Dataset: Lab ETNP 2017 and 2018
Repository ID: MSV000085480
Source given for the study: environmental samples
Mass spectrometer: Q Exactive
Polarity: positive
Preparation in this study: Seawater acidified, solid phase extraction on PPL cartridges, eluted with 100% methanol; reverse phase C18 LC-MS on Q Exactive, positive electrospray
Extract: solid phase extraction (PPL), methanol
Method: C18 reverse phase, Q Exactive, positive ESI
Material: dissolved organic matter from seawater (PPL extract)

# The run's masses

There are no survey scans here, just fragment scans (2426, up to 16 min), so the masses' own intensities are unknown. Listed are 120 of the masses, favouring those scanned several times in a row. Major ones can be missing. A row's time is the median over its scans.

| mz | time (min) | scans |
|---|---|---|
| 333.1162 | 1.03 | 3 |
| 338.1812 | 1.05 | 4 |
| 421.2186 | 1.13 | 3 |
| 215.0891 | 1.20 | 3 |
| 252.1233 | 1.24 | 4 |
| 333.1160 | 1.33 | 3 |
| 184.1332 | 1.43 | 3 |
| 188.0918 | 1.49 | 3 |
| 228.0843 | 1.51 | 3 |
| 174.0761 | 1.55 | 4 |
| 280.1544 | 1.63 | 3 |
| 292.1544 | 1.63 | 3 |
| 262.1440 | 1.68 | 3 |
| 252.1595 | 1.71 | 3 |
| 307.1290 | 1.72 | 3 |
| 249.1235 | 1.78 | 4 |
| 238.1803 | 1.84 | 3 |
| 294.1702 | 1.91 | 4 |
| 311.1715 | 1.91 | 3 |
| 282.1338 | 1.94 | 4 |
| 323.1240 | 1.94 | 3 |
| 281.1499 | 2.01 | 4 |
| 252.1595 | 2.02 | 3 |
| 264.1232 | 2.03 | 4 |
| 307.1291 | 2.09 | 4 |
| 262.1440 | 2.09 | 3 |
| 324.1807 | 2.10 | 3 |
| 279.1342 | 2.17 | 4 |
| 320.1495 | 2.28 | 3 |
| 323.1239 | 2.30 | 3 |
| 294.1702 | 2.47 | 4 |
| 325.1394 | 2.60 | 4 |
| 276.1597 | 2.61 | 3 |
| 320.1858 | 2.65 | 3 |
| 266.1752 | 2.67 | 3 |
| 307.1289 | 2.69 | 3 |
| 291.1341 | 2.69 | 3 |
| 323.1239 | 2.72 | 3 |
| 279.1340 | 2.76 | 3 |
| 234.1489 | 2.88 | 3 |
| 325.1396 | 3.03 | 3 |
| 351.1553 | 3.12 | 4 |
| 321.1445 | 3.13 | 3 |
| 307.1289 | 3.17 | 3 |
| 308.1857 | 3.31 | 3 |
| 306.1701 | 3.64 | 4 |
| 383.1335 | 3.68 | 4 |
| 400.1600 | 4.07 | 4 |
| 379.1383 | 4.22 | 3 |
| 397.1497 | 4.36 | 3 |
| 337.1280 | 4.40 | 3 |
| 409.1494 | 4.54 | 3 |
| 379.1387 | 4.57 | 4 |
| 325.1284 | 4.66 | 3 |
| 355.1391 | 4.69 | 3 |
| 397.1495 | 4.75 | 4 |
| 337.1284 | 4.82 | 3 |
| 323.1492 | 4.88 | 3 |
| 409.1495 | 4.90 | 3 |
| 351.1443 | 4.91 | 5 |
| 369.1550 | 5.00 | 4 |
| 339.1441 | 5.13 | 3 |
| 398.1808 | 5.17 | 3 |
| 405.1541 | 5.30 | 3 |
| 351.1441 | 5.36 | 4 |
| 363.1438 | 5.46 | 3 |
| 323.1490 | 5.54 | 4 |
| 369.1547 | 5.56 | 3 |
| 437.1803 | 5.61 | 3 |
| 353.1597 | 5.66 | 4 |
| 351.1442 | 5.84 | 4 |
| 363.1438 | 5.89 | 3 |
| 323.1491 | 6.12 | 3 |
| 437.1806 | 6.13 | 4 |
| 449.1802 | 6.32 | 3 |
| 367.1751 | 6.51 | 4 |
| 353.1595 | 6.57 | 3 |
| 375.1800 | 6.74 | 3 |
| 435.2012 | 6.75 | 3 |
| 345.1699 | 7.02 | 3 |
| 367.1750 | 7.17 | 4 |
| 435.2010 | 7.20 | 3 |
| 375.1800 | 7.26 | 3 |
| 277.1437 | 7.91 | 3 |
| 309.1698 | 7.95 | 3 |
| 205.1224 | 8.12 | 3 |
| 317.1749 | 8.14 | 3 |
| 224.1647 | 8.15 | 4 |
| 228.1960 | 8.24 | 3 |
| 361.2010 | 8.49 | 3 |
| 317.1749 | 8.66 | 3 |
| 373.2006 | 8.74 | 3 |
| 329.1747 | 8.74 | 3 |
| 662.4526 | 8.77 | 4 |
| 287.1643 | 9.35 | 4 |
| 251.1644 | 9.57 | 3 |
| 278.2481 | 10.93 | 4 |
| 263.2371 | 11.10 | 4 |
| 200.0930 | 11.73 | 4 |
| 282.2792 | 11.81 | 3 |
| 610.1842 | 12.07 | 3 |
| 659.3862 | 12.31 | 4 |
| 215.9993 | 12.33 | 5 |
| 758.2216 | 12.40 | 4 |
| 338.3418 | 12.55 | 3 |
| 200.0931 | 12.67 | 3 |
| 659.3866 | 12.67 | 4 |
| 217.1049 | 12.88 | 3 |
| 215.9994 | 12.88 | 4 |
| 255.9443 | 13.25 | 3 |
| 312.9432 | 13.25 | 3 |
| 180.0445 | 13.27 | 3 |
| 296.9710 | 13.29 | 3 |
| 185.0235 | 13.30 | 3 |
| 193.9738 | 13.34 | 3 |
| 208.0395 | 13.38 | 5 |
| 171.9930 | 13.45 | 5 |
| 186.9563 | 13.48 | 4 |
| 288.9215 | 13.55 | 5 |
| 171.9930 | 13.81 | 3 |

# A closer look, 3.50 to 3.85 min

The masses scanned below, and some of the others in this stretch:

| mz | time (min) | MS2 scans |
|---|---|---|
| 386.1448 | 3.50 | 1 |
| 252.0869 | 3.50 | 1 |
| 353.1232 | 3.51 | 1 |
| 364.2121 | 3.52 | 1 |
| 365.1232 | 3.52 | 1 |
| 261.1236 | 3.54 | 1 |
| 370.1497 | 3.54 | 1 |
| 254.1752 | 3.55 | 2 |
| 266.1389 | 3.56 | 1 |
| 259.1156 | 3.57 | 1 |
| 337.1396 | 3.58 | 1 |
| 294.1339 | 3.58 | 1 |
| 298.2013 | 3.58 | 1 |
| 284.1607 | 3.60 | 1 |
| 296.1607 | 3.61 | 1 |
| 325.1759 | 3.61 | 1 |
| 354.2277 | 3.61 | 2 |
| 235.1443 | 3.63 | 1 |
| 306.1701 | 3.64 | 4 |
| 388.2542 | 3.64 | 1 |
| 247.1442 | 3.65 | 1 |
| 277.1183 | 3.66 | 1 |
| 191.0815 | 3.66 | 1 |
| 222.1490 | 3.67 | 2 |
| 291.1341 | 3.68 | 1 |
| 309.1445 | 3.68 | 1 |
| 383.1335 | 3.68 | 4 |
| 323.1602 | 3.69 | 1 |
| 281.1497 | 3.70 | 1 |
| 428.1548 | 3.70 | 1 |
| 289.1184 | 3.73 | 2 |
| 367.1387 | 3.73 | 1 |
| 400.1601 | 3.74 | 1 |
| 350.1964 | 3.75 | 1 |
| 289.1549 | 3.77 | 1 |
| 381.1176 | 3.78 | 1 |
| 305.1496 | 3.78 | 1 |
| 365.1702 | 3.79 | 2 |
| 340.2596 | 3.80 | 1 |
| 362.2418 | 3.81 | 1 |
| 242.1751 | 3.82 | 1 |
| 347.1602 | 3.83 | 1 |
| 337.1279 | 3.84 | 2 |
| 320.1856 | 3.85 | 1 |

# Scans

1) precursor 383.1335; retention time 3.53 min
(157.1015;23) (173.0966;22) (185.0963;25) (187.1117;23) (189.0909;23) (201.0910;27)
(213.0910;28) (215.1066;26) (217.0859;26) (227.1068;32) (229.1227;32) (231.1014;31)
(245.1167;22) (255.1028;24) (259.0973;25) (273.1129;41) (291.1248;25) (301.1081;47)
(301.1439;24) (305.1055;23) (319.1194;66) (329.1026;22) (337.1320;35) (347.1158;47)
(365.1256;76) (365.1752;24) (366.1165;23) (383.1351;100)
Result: Precursor loses 3 H2O to 329.1026. C18H23O9+; most likely C18H22O9 as [M+H]+. No structure assigned.

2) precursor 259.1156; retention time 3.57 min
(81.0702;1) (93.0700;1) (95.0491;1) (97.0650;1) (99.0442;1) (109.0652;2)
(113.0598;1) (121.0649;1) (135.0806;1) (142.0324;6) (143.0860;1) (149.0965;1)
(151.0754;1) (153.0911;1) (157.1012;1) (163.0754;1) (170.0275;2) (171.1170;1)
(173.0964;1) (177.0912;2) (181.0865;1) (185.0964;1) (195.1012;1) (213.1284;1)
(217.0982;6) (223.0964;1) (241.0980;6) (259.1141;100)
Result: By mass alone: 171.1170 C13H15+, 135.0806 C9H11O+, 109.0652 C7H9O+, 97.0650 C6H9O+, 95.0491 C6H7O+. Formula: undetermined. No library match.

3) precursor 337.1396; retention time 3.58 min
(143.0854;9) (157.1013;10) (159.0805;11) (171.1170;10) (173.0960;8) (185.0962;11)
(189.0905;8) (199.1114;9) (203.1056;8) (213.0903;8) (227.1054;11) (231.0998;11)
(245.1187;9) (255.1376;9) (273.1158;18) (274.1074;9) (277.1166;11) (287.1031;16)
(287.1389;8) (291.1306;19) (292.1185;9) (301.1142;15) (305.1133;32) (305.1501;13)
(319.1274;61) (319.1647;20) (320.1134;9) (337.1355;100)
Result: Precursor loses NH3 to 320.1134, CH4O to 305.1133, CH3NO to 292.1185. By mass alone: 171.1170 C13H15+, 157.1013 C12H13+, 143.0854 C11H11+. Formula: undetermined. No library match.

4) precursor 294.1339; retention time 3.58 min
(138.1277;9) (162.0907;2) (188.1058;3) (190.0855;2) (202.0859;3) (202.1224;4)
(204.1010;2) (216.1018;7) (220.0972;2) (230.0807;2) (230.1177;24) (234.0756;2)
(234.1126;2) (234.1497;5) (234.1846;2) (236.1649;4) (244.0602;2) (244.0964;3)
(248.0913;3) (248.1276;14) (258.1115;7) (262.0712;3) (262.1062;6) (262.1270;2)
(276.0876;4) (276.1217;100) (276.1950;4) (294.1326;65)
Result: Precursor loses CH2O2 to 248.1276, CH2O2 + H2O to 230.1177. C15H20NO5+; most likely C15H19NO5 as [M+H]+. No structure assigned.

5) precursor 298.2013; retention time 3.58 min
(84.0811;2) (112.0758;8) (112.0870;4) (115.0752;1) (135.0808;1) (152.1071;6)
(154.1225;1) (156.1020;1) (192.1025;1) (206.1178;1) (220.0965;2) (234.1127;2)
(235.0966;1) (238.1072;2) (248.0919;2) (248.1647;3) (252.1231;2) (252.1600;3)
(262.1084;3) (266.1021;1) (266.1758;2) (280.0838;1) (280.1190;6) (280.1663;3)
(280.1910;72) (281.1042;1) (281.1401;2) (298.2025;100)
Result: Precursor loses H2O to 280.1910. C16H28NO4+; most likely C16H27NO4 as [M+H]+. No structure assigned.

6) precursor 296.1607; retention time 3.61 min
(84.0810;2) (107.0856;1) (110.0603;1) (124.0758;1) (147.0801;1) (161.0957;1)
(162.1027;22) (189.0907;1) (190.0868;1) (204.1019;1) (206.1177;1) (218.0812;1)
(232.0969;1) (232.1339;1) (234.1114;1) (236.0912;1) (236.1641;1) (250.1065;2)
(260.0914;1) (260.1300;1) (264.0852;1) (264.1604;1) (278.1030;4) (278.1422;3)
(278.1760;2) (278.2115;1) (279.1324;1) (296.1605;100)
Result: C14H22N3O4+; most likely C14H21N3O4 as [M+H]+. No structure assigned. This scan alone may not settle the call.
Candidates for C14H21N3O4 [M+H]+, with the chance of each:
- 0.17 Cc1cc2nc(N)n(CC(O)C(O)C(O)CO)c2cc1C (in silico)
- 0.83 not listed

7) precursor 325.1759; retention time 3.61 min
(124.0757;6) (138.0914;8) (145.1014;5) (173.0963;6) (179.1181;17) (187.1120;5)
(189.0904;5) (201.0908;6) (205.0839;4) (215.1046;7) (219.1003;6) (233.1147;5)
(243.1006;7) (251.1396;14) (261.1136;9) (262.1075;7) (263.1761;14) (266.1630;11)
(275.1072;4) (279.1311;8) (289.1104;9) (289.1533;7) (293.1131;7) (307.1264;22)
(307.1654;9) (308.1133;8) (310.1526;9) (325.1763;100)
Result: Reads as calcium adduct ion (CaC10H29N4O5+).

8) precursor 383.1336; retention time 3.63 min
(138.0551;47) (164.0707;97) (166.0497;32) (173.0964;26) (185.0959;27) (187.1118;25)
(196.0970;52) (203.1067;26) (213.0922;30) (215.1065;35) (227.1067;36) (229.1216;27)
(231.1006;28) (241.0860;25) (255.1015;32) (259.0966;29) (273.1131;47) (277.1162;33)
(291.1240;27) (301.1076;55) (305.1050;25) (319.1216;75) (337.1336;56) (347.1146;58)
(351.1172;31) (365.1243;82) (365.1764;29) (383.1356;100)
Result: Precursor loses H2O to 365.1243. C18H23O9+; most likely C18H22O9 as [M+H]+. No structure assigned. This scan alone may not settle the call.

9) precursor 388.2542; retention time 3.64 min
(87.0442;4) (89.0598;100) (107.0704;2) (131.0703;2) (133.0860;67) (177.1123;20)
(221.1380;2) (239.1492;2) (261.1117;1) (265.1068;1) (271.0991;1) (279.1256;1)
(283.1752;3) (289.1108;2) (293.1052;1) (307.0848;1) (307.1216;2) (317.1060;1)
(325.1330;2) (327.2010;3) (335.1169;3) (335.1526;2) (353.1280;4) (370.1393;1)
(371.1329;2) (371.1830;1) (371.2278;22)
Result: Precursor loses NH3 to 371.2278. [M+NH4]+ of C16H34O9, probably Octaethylene glycol, OCCOCCOCCOCCOCCOCCOCCOCCO. Likely class: Organooxygen compounds.
Candidates for C16H34O9 [M+NH4]+, with the chance of each:
- 0.90 Octaethylene glycol, OCCOCCOCCOCCOCCOCCOCCOCCO
- 0.10 not listed

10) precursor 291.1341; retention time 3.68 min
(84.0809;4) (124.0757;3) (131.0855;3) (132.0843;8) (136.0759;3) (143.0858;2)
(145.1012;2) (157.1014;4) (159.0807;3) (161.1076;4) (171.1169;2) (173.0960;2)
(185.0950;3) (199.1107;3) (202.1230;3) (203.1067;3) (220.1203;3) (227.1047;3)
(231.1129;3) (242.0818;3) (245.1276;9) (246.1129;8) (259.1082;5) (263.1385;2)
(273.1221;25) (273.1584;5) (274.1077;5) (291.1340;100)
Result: Precursor loses NH3 to 274.1077, CH4O to 259.1082, CH3NO to 246.1129, CH2O2 to 245.1276. Fragments: 274.1077 C15H16NO4+, 259.1082 C14H15N2O3+, 246.1129 C14H16NO3+. Composition C15H19N2O4+; not identified further.

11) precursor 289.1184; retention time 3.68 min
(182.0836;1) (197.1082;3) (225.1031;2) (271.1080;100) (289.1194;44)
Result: Precursor loses H2O to 271.1080. C15H17N2O4+; most likely C15H16N2O4 as [M+H]+. No structure assigned.

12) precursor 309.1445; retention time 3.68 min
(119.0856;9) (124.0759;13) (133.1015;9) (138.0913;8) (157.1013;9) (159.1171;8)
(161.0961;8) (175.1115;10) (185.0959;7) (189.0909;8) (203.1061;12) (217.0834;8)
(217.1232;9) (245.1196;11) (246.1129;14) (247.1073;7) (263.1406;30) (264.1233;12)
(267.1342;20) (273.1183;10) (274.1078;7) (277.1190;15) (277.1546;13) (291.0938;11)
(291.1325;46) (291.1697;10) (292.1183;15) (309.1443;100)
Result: Precursor loses NH3 to 292.1183, CH4O to 277.1190, C2H2O to 267.1342, CH3NO to 264.1233. Peaks explained: 292.1183 C15H18NO5+, 277.1190 C14H17N2O4+, 267.1342 C13H19N2O4+. Composition C15H21N2O5+; not identified further.

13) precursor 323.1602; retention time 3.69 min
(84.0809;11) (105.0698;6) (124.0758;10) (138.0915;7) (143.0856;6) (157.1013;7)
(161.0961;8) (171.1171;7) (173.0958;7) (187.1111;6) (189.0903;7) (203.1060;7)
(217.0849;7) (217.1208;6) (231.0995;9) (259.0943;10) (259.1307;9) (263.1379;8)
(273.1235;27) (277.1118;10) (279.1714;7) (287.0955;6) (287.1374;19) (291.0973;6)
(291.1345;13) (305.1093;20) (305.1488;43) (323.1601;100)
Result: Precursor loses H2O to 305.1488, CH4O to 291.1345, CO2 to 279.1714. Best ion formula, uncertain: C16H23N2O5+.

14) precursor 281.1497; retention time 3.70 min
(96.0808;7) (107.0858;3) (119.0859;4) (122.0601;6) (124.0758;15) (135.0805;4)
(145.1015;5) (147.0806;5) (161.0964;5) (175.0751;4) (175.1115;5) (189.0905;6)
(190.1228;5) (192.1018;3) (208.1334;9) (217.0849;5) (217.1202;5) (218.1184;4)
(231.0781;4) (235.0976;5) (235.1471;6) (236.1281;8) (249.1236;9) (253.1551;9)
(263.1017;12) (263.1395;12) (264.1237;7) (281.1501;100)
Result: Precursor loses H2O to 263.1395, CO to 253.1551, CH4O to 249.1236, CH3NO to 236.1281. Best ion formula, uncertain: C14H21N2O4+. This scan alone may not settle the call.

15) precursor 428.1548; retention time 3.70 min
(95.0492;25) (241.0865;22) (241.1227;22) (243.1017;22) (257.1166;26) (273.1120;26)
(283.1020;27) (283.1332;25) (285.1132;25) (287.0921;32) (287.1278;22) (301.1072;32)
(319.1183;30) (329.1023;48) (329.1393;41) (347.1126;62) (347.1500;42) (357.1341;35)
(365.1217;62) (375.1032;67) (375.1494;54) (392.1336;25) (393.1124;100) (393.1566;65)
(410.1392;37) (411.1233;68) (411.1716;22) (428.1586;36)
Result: Precursor loses 2 H2O to 392.1336. Composition C19H26NO10+; not identified further.

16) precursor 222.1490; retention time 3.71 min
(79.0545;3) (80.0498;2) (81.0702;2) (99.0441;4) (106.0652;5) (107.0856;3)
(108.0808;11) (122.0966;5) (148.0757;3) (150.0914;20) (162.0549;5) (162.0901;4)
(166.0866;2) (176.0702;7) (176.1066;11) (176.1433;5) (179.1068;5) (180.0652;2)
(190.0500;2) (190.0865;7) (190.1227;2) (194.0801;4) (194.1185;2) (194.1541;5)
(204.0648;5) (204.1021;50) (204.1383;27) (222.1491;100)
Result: Precursor loses H2O to 204.1383, C2H6O to 176.1066. Fragments: 204.1383 C13H18NO+, 176.1066 C11H14NO+, 150.0914 C9H12NO+, 108.0808 C7H10N+. Composition C13H20NO2+; not identified further.

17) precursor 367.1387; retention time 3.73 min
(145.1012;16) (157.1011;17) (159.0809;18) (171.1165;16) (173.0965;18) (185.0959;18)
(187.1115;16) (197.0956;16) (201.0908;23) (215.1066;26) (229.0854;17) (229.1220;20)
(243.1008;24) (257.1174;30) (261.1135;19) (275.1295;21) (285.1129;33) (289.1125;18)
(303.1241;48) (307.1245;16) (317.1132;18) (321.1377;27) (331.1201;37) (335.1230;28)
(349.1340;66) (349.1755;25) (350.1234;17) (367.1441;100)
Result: By mass alone: 171.1165 C13H15+, 157.1011 C12H13+. Formula: undetermined. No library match.

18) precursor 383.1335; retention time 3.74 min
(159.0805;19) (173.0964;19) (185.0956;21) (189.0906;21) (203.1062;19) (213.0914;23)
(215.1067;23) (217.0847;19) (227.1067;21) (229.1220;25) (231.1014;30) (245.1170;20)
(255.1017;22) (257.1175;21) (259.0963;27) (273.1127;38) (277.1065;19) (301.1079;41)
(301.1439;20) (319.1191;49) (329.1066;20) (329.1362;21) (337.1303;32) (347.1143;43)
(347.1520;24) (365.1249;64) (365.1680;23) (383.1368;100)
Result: Formula: undetermined. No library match.

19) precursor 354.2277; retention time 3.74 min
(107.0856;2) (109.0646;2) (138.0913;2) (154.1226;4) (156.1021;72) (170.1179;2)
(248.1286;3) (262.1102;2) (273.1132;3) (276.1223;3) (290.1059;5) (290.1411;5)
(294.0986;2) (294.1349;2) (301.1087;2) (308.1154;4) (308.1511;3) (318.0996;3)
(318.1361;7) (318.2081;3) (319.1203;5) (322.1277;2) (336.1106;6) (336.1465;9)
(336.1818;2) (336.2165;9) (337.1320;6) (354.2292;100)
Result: Precursor loses H2O to 336.2165. Fragments: 336.2165 C19H30NO4+, 156.1021 C8H14NO2+, 154.1226 C9H16NO+. Best ion formula, uncertain: C19H32NO5+.

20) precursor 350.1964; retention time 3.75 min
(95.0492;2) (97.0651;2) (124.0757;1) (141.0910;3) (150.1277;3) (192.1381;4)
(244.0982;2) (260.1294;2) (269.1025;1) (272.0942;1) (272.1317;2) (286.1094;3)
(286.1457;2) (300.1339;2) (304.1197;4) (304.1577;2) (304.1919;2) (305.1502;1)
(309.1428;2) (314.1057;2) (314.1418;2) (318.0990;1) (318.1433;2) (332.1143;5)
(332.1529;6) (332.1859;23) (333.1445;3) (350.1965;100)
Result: Precursor loses H2O to 332.1859. By mass alone: 150.1277 C10H16N+, 141.0910 C8H13O2+, 124.0757 C7H10NO+, 97.0651 C6H9O+, 95.0492 C6H7O+. Candidate ion formulas, none certain: C19H28NO5+, score 0.74. Top candidate: [M+H]+ of C19H27NO5. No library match.

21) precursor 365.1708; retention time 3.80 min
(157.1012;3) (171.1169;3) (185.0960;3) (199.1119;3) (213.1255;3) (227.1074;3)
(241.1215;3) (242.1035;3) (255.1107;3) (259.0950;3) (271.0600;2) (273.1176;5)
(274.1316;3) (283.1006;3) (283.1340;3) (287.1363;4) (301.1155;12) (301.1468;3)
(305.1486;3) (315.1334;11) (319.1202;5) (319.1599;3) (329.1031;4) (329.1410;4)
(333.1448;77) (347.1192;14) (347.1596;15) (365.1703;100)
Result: Precursor loses H2O to 347.1596, CH4O to 333.1448. Best ion formula, uncertain: C18H25N2O6+. This spectrum alone may not be enough to confirm it.

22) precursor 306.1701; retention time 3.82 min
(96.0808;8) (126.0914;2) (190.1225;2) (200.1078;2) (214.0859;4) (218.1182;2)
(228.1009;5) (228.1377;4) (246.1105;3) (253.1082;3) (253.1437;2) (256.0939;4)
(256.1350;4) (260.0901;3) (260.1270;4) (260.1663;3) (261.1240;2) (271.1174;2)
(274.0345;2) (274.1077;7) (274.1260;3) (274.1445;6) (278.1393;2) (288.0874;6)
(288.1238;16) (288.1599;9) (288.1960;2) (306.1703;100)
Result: Precursor loses H2O to 288.1599, C2H4 to 278.1393, CH4O to 274.1445. Composition C17H24NO4+; not identified further. This scan alone may not settle the call.

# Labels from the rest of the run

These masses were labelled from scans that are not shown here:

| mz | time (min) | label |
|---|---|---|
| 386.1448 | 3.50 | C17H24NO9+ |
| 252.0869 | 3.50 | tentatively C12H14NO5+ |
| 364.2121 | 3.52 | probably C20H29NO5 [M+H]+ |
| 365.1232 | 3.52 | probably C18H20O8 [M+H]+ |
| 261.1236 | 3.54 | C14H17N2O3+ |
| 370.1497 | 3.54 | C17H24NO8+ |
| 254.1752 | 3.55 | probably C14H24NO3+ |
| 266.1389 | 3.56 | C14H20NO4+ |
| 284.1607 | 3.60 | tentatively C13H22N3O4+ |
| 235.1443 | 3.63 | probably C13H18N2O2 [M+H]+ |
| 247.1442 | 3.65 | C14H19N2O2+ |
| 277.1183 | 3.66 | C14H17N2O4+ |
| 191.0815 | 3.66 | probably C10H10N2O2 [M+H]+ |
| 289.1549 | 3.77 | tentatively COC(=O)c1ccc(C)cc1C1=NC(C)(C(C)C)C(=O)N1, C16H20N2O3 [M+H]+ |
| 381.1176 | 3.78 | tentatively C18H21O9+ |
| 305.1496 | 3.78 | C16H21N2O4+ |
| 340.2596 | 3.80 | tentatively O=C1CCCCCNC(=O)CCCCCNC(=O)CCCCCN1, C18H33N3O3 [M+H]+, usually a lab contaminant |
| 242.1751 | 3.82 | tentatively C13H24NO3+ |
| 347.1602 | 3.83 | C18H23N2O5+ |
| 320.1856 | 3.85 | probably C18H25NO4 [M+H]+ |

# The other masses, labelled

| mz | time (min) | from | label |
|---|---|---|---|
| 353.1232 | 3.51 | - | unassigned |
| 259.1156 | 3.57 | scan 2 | unassigned |
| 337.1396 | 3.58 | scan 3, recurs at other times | unassigned (perhaps background, or a peak's tail) |
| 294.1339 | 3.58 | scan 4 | probably C15H19NO5 [M+H]+ |
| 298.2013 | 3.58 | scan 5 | probably C16H27NO4 [M+H]+ |
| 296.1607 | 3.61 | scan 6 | probably C14H21N3O4 [M+H]+ |
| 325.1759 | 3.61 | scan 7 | probably a calcium adduct ion |
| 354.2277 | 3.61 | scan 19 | tentatively C19H32NO5+ |
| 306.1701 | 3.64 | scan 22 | probably C17H24NO4+ |
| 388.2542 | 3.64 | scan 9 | likely Octaethylene glycol, C16H34O9 [M+NH4]+, usually a lab contaminant |
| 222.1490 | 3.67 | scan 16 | C13H20NO2+ |
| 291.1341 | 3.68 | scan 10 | probably C15H19N2O4+ |
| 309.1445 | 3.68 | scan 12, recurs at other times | C15H21N2O5+ (perhaps background, or a peak's tail) |
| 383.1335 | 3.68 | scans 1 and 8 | probably C18H22O9 [M+H]+ |
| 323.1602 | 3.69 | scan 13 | tentatively C16H23N2O5+ |
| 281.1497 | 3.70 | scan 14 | tentatively C14H21N2O4+ |
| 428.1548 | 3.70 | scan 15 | C19H26NO10+ |
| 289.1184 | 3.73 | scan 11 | probably C15H16N2O4 [M+H]+ |
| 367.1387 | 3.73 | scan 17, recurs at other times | unassigned (perhaps background, or a peak's tail) |
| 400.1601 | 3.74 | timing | probably [M+NH4]+ of the molecule that gives 383.1335 (C18H22O9) |
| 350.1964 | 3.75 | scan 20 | unassigned |
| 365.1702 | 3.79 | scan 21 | tentatively C18H25N2O6+ |
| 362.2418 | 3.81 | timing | probably [M+Na]+ of the molecule that gives 340.2596 (tentatively O=C1CCCCCNC(=O)CCCCCNC(=O)CCCCCN1), usually a lab contaminant |
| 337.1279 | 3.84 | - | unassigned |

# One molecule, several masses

- At 3.68 min, 2 masses probably come from one molecule, C18H22O9: 383.1335 [M+H]+ and 400.1601 [M+NH4]+.
- At 3.80 min, 2 masses probably come from one molecule, tentatively O=C1CCCCCNC(=O)CCCCCNC(=O)CCCCCN1 (C18H33N3O3), usually a lab contaminant: 340.2596 [M+H]+ and 362.2418 [M+Na]+.